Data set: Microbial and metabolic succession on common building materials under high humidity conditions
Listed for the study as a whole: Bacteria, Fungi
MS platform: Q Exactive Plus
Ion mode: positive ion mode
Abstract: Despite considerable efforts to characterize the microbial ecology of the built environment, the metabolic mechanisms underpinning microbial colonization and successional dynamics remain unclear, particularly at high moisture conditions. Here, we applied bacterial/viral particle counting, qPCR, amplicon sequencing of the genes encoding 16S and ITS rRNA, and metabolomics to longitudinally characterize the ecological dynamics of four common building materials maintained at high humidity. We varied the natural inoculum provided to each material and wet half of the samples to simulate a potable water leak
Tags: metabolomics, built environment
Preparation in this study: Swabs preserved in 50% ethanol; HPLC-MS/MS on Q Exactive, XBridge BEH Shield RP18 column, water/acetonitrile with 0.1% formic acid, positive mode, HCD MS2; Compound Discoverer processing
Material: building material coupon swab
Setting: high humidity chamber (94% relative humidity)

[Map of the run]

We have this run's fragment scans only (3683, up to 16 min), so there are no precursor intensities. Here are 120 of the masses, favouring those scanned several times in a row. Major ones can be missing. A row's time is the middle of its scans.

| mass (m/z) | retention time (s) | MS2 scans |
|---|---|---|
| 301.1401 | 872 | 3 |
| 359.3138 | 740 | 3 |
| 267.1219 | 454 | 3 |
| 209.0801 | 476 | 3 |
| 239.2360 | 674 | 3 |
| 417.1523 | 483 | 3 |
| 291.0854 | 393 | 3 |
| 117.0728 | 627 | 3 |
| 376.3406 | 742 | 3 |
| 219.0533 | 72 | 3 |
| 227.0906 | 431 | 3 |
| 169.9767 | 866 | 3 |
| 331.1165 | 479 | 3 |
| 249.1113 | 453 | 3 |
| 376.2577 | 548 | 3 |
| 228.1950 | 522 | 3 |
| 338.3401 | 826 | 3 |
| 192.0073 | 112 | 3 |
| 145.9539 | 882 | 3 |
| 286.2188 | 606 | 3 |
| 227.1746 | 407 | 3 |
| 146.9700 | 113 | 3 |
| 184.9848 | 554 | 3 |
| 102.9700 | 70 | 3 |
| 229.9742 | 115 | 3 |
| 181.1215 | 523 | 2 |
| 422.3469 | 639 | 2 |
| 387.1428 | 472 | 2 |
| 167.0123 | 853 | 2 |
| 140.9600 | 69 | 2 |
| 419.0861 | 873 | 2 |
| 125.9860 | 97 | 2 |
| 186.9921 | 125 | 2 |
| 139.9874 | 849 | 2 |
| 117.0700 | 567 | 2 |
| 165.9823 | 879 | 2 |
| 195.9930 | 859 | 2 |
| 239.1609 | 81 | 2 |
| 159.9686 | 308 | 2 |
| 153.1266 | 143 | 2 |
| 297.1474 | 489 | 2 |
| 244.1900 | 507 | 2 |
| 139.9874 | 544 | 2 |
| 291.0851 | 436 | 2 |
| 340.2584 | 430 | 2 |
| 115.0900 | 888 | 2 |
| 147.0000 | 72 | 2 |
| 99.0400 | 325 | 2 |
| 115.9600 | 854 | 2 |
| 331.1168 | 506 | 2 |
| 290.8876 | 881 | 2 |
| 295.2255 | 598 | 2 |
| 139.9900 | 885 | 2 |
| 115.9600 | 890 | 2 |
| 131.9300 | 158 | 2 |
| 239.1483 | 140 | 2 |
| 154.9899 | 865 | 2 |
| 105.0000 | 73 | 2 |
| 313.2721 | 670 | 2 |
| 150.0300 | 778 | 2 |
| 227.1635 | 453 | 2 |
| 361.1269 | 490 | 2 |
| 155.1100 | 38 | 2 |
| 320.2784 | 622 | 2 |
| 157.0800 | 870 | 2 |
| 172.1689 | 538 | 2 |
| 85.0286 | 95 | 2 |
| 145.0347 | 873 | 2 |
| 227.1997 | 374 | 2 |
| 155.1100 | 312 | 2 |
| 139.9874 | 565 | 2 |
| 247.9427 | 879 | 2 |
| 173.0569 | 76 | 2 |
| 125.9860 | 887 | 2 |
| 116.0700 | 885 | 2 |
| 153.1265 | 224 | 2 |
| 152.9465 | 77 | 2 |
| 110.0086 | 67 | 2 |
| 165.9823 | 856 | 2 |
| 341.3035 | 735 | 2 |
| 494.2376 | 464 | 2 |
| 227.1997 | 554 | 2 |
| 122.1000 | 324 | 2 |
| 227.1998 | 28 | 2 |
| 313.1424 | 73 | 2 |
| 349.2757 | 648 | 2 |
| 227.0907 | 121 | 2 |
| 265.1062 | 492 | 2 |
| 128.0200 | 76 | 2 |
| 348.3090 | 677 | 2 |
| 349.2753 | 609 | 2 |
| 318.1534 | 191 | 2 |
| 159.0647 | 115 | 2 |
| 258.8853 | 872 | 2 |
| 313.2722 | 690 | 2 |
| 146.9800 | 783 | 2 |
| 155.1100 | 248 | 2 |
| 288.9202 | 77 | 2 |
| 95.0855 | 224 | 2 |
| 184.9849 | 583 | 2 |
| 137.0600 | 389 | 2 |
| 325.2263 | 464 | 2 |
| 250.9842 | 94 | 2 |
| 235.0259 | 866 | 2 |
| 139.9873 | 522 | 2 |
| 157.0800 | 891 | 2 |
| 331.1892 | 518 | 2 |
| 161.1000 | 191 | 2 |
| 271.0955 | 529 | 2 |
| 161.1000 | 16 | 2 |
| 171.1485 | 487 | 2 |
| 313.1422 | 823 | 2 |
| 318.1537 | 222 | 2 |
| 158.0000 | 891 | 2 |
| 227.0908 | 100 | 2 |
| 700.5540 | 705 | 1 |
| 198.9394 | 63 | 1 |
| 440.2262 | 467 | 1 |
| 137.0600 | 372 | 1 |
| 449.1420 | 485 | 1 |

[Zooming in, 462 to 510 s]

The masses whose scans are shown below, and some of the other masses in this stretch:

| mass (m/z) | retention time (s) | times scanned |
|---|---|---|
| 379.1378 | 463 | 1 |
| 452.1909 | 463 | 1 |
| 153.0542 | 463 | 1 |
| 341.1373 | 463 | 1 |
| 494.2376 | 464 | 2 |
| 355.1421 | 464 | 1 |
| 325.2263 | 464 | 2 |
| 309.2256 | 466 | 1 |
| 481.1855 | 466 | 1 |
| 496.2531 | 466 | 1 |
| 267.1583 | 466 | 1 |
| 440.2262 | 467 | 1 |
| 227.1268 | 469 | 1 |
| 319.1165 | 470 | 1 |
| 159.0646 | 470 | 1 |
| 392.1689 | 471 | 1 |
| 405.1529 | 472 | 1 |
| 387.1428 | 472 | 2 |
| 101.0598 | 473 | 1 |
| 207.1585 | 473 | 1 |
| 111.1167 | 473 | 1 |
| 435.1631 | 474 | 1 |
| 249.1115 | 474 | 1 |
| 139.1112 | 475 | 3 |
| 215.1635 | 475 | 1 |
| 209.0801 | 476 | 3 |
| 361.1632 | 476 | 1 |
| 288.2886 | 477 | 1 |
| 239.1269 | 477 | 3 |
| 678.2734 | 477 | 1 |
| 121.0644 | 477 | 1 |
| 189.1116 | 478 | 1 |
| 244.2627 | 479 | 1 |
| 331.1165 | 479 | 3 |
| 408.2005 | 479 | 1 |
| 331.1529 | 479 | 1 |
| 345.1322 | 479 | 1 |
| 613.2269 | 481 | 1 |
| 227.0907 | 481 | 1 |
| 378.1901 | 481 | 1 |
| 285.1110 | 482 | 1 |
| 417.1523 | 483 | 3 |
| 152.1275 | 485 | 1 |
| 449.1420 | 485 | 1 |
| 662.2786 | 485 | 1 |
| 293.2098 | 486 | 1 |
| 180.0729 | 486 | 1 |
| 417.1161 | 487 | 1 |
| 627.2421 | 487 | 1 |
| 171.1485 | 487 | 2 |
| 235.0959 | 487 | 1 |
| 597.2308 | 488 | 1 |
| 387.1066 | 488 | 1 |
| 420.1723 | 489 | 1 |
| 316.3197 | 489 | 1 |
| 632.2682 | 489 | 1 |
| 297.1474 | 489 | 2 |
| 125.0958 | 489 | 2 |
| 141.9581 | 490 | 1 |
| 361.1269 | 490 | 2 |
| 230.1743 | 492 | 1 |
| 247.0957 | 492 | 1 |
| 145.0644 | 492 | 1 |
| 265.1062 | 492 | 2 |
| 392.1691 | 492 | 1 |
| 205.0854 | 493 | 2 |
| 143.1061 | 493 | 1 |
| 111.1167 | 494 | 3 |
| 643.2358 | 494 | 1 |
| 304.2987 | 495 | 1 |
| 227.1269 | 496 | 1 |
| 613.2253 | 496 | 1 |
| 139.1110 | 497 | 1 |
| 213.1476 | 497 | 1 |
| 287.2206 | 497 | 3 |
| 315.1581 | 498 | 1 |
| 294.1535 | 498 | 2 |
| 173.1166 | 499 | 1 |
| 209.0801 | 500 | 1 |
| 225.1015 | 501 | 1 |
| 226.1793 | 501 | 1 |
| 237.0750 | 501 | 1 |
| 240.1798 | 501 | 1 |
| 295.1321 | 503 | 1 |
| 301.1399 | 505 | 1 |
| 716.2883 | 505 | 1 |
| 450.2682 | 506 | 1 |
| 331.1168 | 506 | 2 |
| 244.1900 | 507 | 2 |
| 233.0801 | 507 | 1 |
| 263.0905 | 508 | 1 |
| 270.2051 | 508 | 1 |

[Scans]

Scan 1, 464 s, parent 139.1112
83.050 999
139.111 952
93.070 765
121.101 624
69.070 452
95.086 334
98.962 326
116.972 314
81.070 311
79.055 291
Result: Ion formula C9H15O+; adduct and structure open. May be an in-source fragment.
Assigned peaks: m/z 69.070 C5H9+ loss of C4H6O; m/z 79.055 C6H7+ loss of C3H8O; m/z 81.070 C6H9+ loss of C3H6O; m/z 83.050 C5H7O+ loss of C4H8; m/z 93.070 C7H9+ loss of C2H6O; m/z 95.086 C7H11+ loss of C2H4O; m/z 121.101 C9H13+ loss of H2O; m/z 139.111 C9H15O+ precursor

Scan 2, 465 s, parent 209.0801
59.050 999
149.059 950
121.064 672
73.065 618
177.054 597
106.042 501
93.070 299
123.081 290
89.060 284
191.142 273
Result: Ion formula C11H13O4+; adduct and structure open.
Assigned peaks: m/z 59.050 C3H7O+; m/z 73.065 C4H9O+; m/z 89.060 C4H9O2+; m/z 93.070 C7H9+; m/z 106.042 C7H6O+•; m/z 121.064 C8H9O+ loss of C3H4O3; m/z 123.081 C8H11O+ loss of C3H2O3; m/z 149.059 C9H9O2+ loss of C2H4O2; m/z 177.054 C10H9O3+ loss of CH4O

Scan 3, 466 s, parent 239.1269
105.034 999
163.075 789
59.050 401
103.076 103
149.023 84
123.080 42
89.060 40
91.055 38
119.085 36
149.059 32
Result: Ion C13H19O4+, likely [M+H]+ of C13H18O4; structure open.
Assigned peaks: m/z 59.050 C3H7O+; m/z 89.060 C4H9O2+; m/z 103.076 C5H11O2+; m/z 105.034 C7H5O+; m/z 123.080 C8H11O+; m/z 163.075 C10H11O2+ loss of C3H8O2
Possible structures for C13H18O4 [M+H]+ (probability): 2-[2-(2-methoxyethoxy)ethoxy]-1-phenylethanone, COCCOCCOCC(=O)c1ccccc1 14%; 1-(2-hydroxypropoxy)propan-2-yl benzoate, CC(O)COCC(C)OC(=O)c1ccccc1 9%; something else 77%

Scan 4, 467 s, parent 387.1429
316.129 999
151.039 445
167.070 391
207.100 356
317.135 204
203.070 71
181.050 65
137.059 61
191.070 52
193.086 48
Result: Ion formula C21H23O7+; adduct and structure open.
Assigned peaks: m/z 137.059 C8H9O2+; m/z 151.039 C8H7O3+; m/z 167.070 C9H11O3+; m/z 181.050 C9H9O4+; m/z 191.070 C11H11O3+; m/z 193.086 C11H13O3+; m/z 203.070 C12H11O3+; m/z 207.100 C12H15O3+; m/z 316.129 C18H20O5+•

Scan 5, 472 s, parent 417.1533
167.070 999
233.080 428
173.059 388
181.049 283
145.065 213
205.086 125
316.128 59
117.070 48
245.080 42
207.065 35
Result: Ion formula C22H25O8+; adduct and structure open.
Assigned peaks: m/z 117.070 C9H9+; m/z 145.065 C10H9O+; m/z 167.070 C9H11O3+; m/z 173.059 C11H9O2+; m/z 181.049 C9H9O4+; m/z 205.086 C12H13O3+; m/z 233.080 C13H13O4+; m/z 245.080 C14H13O4+
Possible structures for C22H26O9 [M+H-H2O]+ (probability): Ciwujiatone, COc1cc(C(=O)C2COC(c3cc(OC)c(O)c(OC)c3)C2CO)cc(OC)c1O 34%; something else 66%

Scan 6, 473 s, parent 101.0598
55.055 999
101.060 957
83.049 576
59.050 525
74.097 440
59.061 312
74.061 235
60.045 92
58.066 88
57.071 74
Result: Ion formula C5H9O2+; adduct and structure open. Likely class: Lactones. May be an in-source fragment.
Assigned peaks: m/z 55.055 C4H7+ loss of CH2O2; m/z 57.071 C4H9+ loss of CO2; m/z 59.050 C3H7O+ loss of C2H2O; m/z 83.049 C5H7O+ loss of H2O; m/z 101.060 C5H9O2+ precursor

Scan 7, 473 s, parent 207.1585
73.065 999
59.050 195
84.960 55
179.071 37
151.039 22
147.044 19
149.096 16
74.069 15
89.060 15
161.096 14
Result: Ion C10H23O4+, likely [M+H]+ of C10H22O4; structure open. Likely class: Organooxygen compounds.
Assigned peaks: m/z 59.050 C3H7O+; m/z 73.065 C4H9O+
Possible structures for C10H22O4 [M+H]+ (probability): COCC(C)OCC(C)OCC(C)O 44%; 2-[2-(2-methoxypropoxy)propoxy]propan-1-ol, COC(C)COC(C)COC(C)CO 4%; something else 52%

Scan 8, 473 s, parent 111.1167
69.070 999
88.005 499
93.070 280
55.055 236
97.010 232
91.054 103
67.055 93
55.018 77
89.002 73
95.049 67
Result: Ion formula C8H15+; adduct and structure open.
Assigned peaks: m/z 55.055 C4H7+ loss of C4H8; m/z 67.055 C5H7+ loss of C3H8; m/z 69.070 C5H9+ loss of C3H6

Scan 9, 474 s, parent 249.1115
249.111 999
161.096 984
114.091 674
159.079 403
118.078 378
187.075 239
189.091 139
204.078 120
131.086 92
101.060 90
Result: Ion formula C14H17O4+; adduct and structure open.
Assigned peaks: m/z 101.060 C5H9O2+; m/z 118.078 C9H10+•; m/z 131.086 C10H11+; m/z 159.079 C11H11O+ loss of C3H6O3; m/z 161.096 C11H13O+ loss of C3H4O3; m/z 187.075 C12H11O2+ loss of C2H6O2; m/z 189.091 C12H13O2+ loss of C2H4O2; m/z 204.078 C12H12O3+•; m/z 249.111 C14H17O4+ precursor
Possible structures for C14H16O4 [M+H]+ (probability): COC(=O)C1(C)CCc2cc(OC)ccc2C1=O 10%; something else 90%

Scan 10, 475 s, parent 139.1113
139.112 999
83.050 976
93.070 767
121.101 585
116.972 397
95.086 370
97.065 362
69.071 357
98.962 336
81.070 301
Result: Ion formula C9H15O+; adduct and structure open.
Assigned peaks: m/z 69.071 C5H9+ loss of C4H6O; m/z 81.070 C6H9+ loss of C3H6O; m/z 83.050 C5H7O+ loss of C4H8; m/z 93.070 C7H9+ loss of C2H6O; m/z 95.086 C7H11+ loss of C2H4O; m/z 97.065 C6H9O+ loss of C3H6; m/z 121.101 C9H13+ loss of H2O; m/z 139.112 C9H15O+ precursor
Possible structures for C9H14O [M+H]+ (probability): 2,4-Nonadienal, CCCCC=CC=CC=O 7%; Isophorone, CC1=CC(=O)CC(C)(C)C1 7%; CC(C)C1C=CC(=O)CC1 4%; something else 82%

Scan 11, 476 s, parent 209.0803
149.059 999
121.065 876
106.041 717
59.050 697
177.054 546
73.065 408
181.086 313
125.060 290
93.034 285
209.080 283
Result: Ion formula C11H13O4+; adduct and structure open.
Assigned peaks: m/z 59.050 C3H7O+; m/z 73.065 C4H9O+; m/z 93.034 C6H5O+; m/z 106.041 C7H6O+•; m/z 121.065 C8H9O+ loss of C3H4O3; m/z 125.060 C7H9O2+ loss of C4H4O2; m/z 149.059 C9H9O2+ loss of C2H4O2; m/z 177.054 C10H9O3+ loss of CH4O; m/z 181.086 C10H13O3+ loss of CO; m/z 209.080 C11H13O4+ precursor

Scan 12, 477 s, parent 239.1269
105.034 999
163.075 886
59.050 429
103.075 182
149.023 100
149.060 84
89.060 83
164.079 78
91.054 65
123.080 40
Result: Ion C13H19O4+, likely [M+H]+ of C13H18O4; structure open.
Assigned peaks: m/z 59.050 C3H7O+; m/z 89.060 C4H9O2+; m/z 91.054 C7H7+; m/z 103.075 C5H11O2+; m/z 105.034 C7H5O+; m/z 123.080 C8H11O+; m/z 149.060 C9H9O2+ loss of C4H10O2; m/z 163.075 C10H11O2+ loss of C3H8O2
Possible structures for C13H18O4 [M+H]+ (probability): 2-[2-(2-methoxyethoxy)ethoxy]-1-phenylethanone, COCCOCCOCC(=O)c1ccccc1 14%; 1-(2-hydroxypropoxy)propan-2-yl benzoate, CC(O)COCC(C)OC(=O)c1ccccc1 9%; something else 77%

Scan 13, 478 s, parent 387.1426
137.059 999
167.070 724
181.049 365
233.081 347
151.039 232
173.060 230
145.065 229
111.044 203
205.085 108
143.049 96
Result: Ion formula C21H23O7+; adduct and structure open.
Assigned peaks: m/z 111.044 C6H7O2+; m/z 137.059 C8H9O2+; m/z 143.049 C10H7O+; m/z 145.065 C10H9O+; m/z 151.039 C8H7O3+; m/z 167.070 C9H11O3+; m/z 173.060 C11H9O2+; m/z 181.049 C9H9O4+; m/z 205.085 C12H13O3+; m/z 233.081 C13H13O4+

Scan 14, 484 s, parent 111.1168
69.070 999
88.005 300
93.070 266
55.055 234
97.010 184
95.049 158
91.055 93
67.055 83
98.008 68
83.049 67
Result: Ion formula C8H15+; adduct and structure open.
Assigned peaks: m/z 55.055 C4H7+ loss of C4H8; m/z 67.055 C5H7+ loss of C3H8; m/z 69.070 C5H9+ loss of C3H6

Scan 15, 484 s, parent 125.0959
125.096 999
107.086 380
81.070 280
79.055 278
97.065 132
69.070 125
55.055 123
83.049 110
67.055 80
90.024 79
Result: Ion formula C8H13O+; adduct and structure open.
Assigned peaks: m/z 55.055 C4H7+ loss of C4H6O; m/z 67.055 C5H7+ loss of C3H6O; m/z 69.070 C5H9+ loss of C3H4O; m/z 79.055 C6H7+ loss of C2H6O; m/z 81.070 C6H9+ loss of C2H4O; m/z 83.049 C5H7O+ loss of C3H6; m/z 97.065 C6H9O+ loss of C2H4; m/z 107.086 C8H11+ loss of H2O; m/z 125.096 C8H13O+ precursor

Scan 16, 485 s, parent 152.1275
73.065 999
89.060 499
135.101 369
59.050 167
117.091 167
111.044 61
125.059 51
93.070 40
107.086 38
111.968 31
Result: Ion C6H18NO3+, likely [M+NH4]+ of C6H14O3; structure open. Likely class: Organooxygen compounds.
Assigned peaks: m/z 59.050 C3H7O+; m/z 73.065 C4H9O+; m/z 89.060 C4H9O2+; m/z 117.091 C6H13O2+ loss of H2O + NH3; m/z 135.101 C6H15O3+ loss of NH3
Possible structures for C6H14O3 [M+NH4]+ (probability): 2-(2-Ethoxyethoxy)ethanol, CCOCCOCCO 50%; something else 50%

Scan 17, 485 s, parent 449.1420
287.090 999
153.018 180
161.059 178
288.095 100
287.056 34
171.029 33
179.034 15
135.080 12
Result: [M+H]+ of C22H24O10; probably Isosakuranin, COc1ccc(C2CC(=O)c3c(O)cc(OC4OC(CO)C(O)C(O)C4O)cc3O2)cc1 or a near isomer. Likely class: Flavonoids.
Assigned peaks: m/z 153.018 C7H5O4+; m/z 161.059 C10H9O2+; m/z 287.090 C16H15O5+
Possible structures for C22H24O10 [M+H]+ (probability): Isosakuranin, COc1ccc(C2CC(=O)c3c(O)cc(OC4OC(CO)C(O)C(O)C4O)cc3O2)cc1 10%; something else 90%

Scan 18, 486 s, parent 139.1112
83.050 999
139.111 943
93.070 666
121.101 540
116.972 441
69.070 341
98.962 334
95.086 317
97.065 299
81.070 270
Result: Ion formula C9H15O+; adduct and structure open.
Assigned peaks: m/z 69.070 C5H9+ loss of C4H6O; m/z 81.070 C6H9+ loss of C3H6O; m/z 83.050 C5H7O+ loss of C4H8; m/z 93.070 C7H9+ loss of C2H6O; m/z 95.086 C7H11+ loss of C2H4O; m/z 97.065 C6H9O+ loss of C3H6; m/z 121.101 C9H13+ loss of H2O; m/z 139.111 C9H15O+ precursor
Possible structures for C9H14O [M+H]+ (probability): 2,4-Nonadienal, CCCCC=CC=CC=O 15%; Isophorone, CC1=CC(=O)CC(C)(C)C1 10%; CC(C)C1C=CC(=O)CC1 4%; something else 71%

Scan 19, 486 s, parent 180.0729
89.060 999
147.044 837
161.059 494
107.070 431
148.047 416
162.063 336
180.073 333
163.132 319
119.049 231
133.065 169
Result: Ion formula C10H11O3+; adduct and structure open. The selected precursor is its M+1 isotope peak.

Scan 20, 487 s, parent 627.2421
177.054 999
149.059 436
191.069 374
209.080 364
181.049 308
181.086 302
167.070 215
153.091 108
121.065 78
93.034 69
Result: Ion formula probably C33H39O12+.
Assigned peaks: m/z 93.034 C6H5O+; m/z 121.065 C8H9O+; m/z 149.059 C9H9O2+; m/z 153.091 C9H13O2+; m/z 167.070 C9H11O3+; m/z 177.054 C10H9O3+; m/z 181.049 C9H9O4+; m/z 181.086 C10H13O3+; m/z 191.069 C11H11O3+; m/z 209.080 C11H13O4+

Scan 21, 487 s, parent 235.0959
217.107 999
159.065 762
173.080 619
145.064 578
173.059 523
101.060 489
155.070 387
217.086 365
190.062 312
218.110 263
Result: Ion C13H15O4+, likely [M+H]+ of C13H14O4; structure open.
Assigned peaks: m/z 101.060 C5H9O2+; m/z 145.064 C10H9O+ loss of C3H6O3; m/z 155.070 C8H11O3+ loss of C5H4O; m/z 159.065 C7H11O4+ loss of C6H4; m/z 173.059 C11H9O2+ loss of C2H6O2; m/z 190.062 C11H10O3+•; m/z 217.086 C13H13O3+ loss of H2O

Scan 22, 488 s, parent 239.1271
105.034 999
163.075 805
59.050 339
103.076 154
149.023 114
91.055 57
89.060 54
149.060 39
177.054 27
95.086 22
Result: Ion C13H19O4+, likely [M+H]+ of C13H18O4; structure open.
Assigned peaks: m/z 59.050 C3H7O+; m/z 89.060 C4H9O2+; m/z 91.055 C7H7+; m/z 103.076 C5H11O2+; m/z 105.034 C7H5O+; m/z 163.075 C10H11O2+ loss of C3H8O2
Possible structures for C13H18O4 [M+H]+ (probability): 2-[2-(2-methoxyethoxy)ethoxy]-1-phenylethanone, COCCOCCOCC(=O)c1ccccc1 14%; 1-(2-hydroxypropoxy)propan-2-yl benzoate, CC(O)COCC(C)OC(=O)c1ccccc1 9%; something else 77%

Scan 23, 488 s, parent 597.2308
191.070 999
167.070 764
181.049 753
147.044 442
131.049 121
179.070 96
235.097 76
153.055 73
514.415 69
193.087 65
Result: Ion C32H37O11+, likely [M+H]+ of C32H36O11; structure open.
Assigned peaks: m/z 131.049 C9H7O+; m/z 147.044 C9H7O2+; m/z 153.055 C8H9O3+; m/z 167.070 C9H11O3+; m/z 179.070 C10H11O3+; m/z 181.049 C9H9O4+; m/z 191.070 C11H11O3+; m/z 193.087 C11H13O3+; m/z 235.097 C13H15O4+

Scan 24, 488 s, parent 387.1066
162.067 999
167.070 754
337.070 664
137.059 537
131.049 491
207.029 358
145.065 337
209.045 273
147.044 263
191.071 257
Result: Tentatively Cleomiscosin B, COc1cc(C2Oc3c(c(OC)cc4ccc(=O)oc34)OC2CO)ccc1O or a related isomer (C20H18O8, [M+H]+). Likely class: Coumarinolignans.
Assigned peaks: m/z 131.049 C9H7O+; m/z 137.059 C8H9O2+; m/z 145.065 C10H9O+; m/z 147.044 C9H7O2+; m/z 162.067 C10H10O2+•; m/z 167.070 C9H11O3+; m/z 191.071 C11H11O3+; m/z 207.029 C10H7O5+; m/z 209.045 C10H9O5+; m/z 337.070 C19H13O6+
Possible structures for C20H18O8 [M+H]+ (probability): Cleomiscosin B, COc1cc(C2Oc3c(c(OC)cc4ccc(=O)oc34)OC2CO)ccc1O 36%; Cleomiscosin A, COc1cc(C2Oc3c(OC)cc4ccc(=O)oc4c3OC2CO)ccc1O 23%; COc1ccc(C2Oc3c(OC)cc4ccc(=O)oc4c3OC2CO)cc1O 6%; something else 35%

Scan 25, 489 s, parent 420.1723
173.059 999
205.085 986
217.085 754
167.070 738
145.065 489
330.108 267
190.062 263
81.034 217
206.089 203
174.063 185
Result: Probably not a sample metabolite as such: calcium adduct ion, CaC17H34NO6S+.

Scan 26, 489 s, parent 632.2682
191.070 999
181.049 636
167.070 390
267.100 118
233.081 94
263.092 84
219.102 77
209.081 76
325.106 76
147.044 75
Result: Tentatively buddlenol C, COc1cc(C(O)C(CO)Oc2c(OC)cc(C3OCC4C(c5cc(OC)c(O)c(OC)c5)OCC34)cc2OC)ccc1O or a related isomer (C32H38O12, [M+NH4]+). Likely class: Furanoid lignans.
Assigned peaks: m/z 147.044 C9H7O2+; m/z 167.070 C9H11O3+; m/z 181.049 C9H9O4+; m/z 191.070 C11H11O3+; m/z 209.081 C11H13O4+; m/z 219.102 C13H15O3+; m/z 233.081 C13H13O4+; m/z 263.092 C14H15O5+; m/z 325.106 C19H17O5+

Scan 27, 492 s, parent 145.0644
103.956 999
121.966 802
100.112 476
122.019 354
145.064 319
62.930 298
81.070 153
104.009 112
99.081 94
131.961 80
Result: Ion formula probably C10H9O+. Much of the strong signal is not assigned to this ion.

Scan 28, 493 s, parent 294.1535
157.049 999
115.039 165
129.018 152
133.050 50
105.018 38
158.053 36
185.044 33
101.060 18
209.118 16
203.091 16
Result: Neutral formula C12H20O7 ([M+NH4]+); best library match Triethyl citrate, SMILES CCOC(=O)CC(O)(CC(=O)OCC)C(=O)OCC. Isomers are not excluded.
Assigned peaks: m/z 105.018 C3H5O4+; m/z 115.039 C5H7O3+; m/z 129.018 C5H5O4+; m/z 133.050 C5H9O4+; m/z 157.049 C7H9O4+; m/z 203.091 C9H15O5+ loss of C3H9NO2

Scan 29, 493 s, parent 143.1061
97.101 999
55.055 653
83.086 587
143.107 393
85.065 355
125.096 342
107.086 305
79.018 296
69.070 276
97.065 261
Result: Ion C8H15O2+, likely [M+H]+ of C8H14O2; structure open.
Assigned peaks: m/z 55.055 C4H7+ loss of C4H8O2; m/z 69.070 C5H9+ loss of C3H6O2; m/z 83.086 C6H11+ loss of C2H4O2; m/z 85.065 C5H9O+ loss of C3H6O; m/z 97.065 C6H9O+ loss of C2H6O; m/z 97.101 C7H13+ loss of CH2O2; m/z 107.086 C8H11+ loss of 2 H2O; m/z 125.096 C8H13O+ loss of H2O; m/z 143.107 C8H15O2+ precursor

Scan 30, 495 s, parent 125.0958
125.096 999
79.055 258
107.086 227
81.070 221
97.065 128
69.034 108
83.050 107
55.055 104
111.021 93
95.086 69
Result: Ion formula C8H13O+; adduct and structure open.
Assigned peaks: m/z 55.055 C4H7+ loss of C4H6O; m/z 69.034 C4H5O+ loss of C4H8; m/z 79.055 C6H7+ loss of C2H6O; m/z 81.070 C6H9+ loss of C2H4O; m/z 83.050 C5H7O+ loss of C3H6; m/z 95.086 C7H11+ loss of CH2O; m/z 97.065 C6H9O+ loss of C2H4; m/z 107.086 C8H11+ loss of H2O; m/z 125.096 C8H13O+ precursor

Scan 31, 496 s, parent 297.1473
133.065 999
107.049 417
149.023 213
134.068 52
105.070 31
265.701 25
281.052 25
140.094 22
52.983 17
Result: Ion formula C19H21O3+; adduct and structure open.
Assigned peaks: m/z 107.049 C7H7O+; m/z 133.065 C9H9O+; m/z 149.023 C8H5O3+

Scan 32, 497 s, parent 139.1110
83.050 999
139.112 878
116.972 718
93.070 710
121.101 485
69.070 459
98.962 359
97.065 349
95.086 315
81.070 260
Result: Ion formula C9H15O+; adduct and structure open.
Assigned peaks: m/z 69.070 C5H9+ loss of C4H6O; m/z 81.070 C6H9+ loss of C3H6O; m/z 83.050 C5H7O+ loss of C4H8; m/z 93.070 C7H9+ loss of C2H6O; m/z 95.086 C7H11+ loss of C2H4O; m/z 97.065 C6H9O+ loss of C3H6; m/z 121.101 C9H13+ loss of H2O; m/z 139.112 C9H15O+ precursor
Possible structures for C9H14O [M+H]+ (probability): 2,4-Nonadienal, CCCCC=CC=CC=O 15%; Isophorone, CC1=CC(=O)CC(C)(C)C1 10%; CC(C)C1C=CC(=O)CC1 4%; something else 71%

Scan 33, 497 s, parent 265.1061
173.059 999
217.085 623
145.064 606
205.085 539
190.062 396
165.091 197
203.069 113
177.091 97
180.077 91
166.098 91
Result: Ion formula C14H17O5+; adduct and structure open.
Assigned peaks: m/z 145.064 C10H9O+; m/z 165.091 C10H13O2+; m/z 173.059 C11H9O2+ loss of C3H8O3; m/z 177.091 C11H13O2+ loss of C3H4O3; m/z 190.062 C11H10O3+•; m/z 203.069 C12H11O3+ loss of C2H6O2; m/z 205.085 C12H13O3+ loss of C2H4O2; m/z 217.085 C13H13O3+ loss of CH4O2

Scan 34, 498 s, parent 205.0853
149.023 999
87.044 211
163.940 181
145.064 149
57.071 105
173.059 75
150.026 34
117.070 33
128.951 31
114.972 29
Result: Ion formula C12H13O3+; adduct and structure open.
Assigned peaks: m/z 57.071 C4H9+; m/z 87.044 C4H7O2+; m/z 145.064 C10H9O+ loss of C2H4O2; m/z 149.023 C8H5O3+ loss of C4H8; m/z 173.059 C11H9O2+ loss of CH4O

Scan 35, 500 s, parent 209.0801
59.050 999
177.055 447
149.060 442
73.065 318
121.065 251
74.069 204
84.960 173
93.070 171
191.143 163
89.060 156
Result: Ion formula C11H13O4+; adduct and structure open.
Assigned peaks: m/z 59.050 C3H7O+; m/z 73.065 C4H9O+; m/z 89.060 C4H9O2+; m/z 93.070 C7H9+; m/z 121.065 C8H9O+ loss of C3H4O3; m/z 149.060 C9H9O2+ loss of C2H4O2; m/z 177.055 C10H9O3+ loss of CH4O

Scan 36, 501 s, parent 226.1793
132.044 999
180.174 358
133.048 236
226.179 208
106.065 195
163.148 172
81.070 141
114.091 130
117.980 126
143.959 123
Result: Ion formula C13H24NO2+; adduct and structure open.

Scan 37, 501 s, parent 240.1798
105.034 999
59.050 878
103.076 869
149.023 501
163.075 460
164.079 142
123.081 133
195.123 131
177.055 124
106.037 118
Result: Ion formula C10H26NO5+; adduct and structure open.

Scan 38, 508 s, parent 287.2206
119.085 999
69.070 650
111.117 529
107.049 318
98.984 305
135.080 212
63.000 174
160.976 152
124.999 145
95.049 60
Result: Likely 2,2,4-Trimethyl-1,3-pentadienol diisobutyrate, CC(C)C(=O)OCC(C)(C)C(OC(=O)C(C)C)C(C)C (C16H30O4, [M+H]+).
Assigned peaks: m/z 69.070 C5H9+; m/z 95.049 C6H7O+; m/z 107.049 C7H7O+; m/z 111.117 C8H15+; m/z 119.085 C9H11+; m/z 135.080 C9H11O+
Possible structures for C16H30O4 [M+H]+ (probability): 2,2,4-Trimethyl-1,3-pentadienol diisobutyrate, CC(C)C(=O)OCC(C)(C)C(OC(=O)C(C)C)C(C)C 79%; something else 21%

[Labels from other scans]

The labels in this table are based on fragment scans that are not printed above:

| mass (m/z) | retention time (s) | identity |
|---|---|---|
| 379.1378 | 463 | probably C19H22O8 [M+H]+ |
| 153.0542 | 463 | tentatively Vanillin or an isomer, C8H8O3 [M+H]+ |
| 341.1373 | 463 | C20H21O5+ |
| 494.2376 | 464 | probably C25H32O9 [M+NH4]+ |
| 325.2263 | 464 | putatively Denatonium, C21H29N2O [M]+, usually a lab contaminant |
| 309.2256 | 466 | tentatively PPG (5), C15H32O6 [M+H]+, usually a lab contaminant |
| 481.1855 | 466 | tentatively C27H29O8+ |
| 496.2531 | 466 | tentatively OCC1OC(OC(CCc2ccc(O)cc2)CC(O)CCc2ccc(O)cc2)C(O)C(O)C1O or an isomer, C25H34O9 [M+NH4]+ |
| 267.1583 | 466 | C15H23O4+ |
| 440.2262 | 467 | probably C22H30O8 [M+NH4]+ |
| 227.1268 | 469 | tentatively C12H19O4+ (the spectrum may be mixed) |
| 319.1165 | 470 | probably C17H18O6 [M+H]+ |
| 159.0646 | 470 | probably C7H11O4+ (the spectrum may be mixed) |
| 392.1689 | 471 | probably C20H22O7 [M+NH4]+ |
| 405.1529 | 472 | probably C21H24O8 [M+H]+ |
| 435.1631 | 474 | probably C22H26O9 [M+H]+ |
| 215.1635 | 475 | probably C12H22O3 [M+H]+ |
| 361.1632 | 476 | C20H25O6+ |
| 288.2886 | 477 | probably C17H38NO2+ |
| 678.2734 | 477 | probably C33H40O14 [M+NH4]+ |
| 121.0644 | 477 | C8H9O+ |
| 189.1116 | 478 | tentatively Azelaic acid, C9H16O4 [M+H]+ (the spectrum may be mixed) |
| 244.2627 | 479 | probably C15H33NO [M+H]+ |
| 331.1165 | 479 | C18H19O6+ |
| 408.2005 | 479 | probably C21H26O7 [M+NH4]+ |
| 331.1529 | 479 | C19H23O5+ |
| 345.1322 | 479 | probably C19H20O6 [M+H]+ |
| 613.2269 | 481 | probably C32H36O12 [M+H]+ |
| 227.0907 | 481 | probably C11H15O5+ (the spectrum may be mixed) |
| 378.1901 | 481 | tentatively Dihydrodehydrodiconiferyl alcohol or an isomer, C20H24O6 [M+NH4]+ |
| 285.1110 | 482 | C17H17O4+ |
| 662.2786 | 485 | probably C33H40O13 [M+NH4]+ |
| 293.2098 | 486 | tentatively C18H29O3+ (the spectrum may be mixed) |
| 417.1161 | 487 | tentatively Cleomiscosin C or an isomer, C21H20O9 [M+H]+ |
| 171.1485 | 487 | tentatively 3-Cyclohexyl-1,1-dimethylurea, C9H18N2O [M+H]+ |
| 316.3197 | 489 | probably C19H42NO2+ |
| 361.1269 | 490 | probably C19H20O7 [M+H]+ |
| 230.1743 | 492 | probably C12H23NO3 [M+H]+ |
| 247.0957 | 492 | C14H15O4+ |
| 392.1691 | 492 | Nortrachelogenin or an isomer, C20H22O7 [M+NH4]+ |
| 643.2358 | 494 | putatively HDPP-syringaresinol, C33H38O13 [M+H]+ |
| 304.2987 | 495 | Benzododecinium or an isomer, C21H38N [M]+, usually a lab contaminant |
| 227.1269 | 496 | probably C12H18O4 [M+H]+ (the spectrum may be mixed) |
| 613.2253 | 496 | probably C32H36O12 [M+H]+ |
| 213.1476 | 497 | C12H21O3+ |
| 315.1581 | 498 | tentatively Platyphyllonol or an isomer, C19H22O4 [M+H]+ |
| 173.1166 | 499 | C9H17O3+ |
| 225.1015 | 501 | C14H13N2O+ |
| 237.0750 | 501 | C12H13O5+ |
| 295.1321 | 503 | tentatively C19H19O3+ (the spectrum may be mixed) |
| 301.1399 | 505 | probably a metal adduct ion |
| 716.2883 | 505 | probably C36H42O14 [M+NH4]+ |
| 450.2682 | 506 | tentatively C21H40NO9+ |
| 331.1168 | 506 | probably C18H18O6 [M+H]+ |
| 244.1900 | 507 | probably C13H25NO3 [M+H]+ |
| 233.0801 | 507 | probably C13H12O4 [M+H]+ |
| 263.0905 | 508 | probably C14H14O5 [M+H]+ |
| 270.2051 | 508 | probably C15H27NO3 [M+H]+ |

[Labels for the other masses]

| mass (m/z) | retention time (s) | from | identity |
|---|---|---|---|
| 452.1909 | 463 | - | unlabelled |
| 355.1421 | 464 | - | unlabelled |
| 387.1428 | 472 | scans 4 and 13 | C21H23O7+ |
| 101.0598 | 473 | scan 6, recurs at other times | C5H9O2+ (perhaps background, or a peak's tail) |
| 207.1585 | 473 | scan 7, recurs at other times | probably C10H22O4 [M+H]+ (perhaps background, or a peak's tail) |
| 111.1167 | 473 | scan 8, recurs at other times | C8H15+ (perhaps background, or a peak's tail) |
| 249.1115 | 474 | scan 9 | C14H17O4+ |
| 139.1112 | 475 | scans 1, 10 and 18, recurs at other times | C9H15O+ (perhaps background, or a peak's tail) |
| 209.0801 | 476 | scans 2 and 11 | C11H13O4+ |
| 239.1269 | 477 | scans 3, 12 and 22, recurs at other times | probably C13H18O4 [M+H]+ (perhaps background, or a peak's tail) |
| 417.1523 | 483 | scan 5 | C22H25O8+ |
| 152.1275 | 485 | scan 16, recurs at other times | probably C6H14O3 [M+NH4]+ (perhaps background, or a peak's tail) |
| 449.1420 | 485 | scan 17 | likely Isosakuranin or an isomer, C22H24O10 [M+H]+ |
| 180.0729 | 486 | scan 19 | perhaps an isotope peak of C10H11O3+ |
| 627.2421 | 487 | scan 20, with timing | probably [M+H-H2O]+ of the molecule that gives 662.2786 (C33H40O13) |
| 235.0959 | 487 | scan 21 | probably C13H14O4 [M+H]+ |
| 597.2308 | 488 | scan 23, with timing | probably [M+H-H2O]+ of the molecule that gives 632.2682 (tentatively buddlenol C or an isomer) |
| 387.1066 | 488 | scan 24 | tentatively Cleomiscosin B or an isomer, C20H18O8 [M+H]+ |
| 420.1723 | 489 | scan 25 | probably a calcium adduct ion |
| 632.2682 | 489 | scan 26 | tentatively buddlenol C or an isomer, C32H38O12 [M+NH4]+ |
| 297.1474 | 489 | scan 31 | C19H21O3+ |
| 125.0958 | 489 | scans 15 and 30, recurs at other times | C8H13O+ (perhaps background, or a peak's tail) |
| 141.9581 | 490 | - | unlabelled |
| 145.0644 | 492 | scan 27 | tentatively C10H9O+ (the spectrum may be mixed) |
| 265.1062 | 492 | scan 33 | C14H17O5+ |
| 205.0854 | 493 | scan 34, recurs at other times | C12H13O3+ (perhaps background, or a peak's tail) |
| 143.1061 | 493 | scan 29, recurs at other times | probably C8H14O2 [M+H]+ (perhaps background, or a peak's tail) |
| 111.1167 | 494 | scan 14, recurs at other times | C8H15+ (perhaps background, or a peak's tail) |
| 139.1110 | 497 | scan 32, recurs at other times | C9H15O+ (perhaps background, or a peak's tail) |
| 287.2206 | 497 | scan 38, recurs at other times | likely 2,2,4-Trimethyl-1,3-pentadienol diisobutyrate, C16H30O4 [M+H]+, usually a lab contaminant (perhaps background, or a peak's tail) |
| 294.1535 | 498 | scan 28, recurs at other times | putatively Triethyl citrate, C12H20O7 [M+NH4]+, usually a lab contaminant (perhaps background, or a peak's tail) |
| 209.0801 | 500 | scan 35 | C11H13O4+ |
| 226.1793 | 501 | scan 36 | probably C13H24NO2+ |
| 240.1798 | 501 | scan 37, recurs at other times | probably C10H26NO5+ (perhaps background, or a peak's tail) |

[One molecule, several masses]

- At 485 s, 2 masses probably come from one molecule, C33H40O13: 662.2786 [M+NH4]+ and 627.2421 [M+H-H2O]+.
- At 489 s, 2 masses probably come from one molecule, tentatively buddlenol C or an isomer (C32H38O12): 632.2682 [M+NH4]+ and 597.2308 [M+H-H2O]+.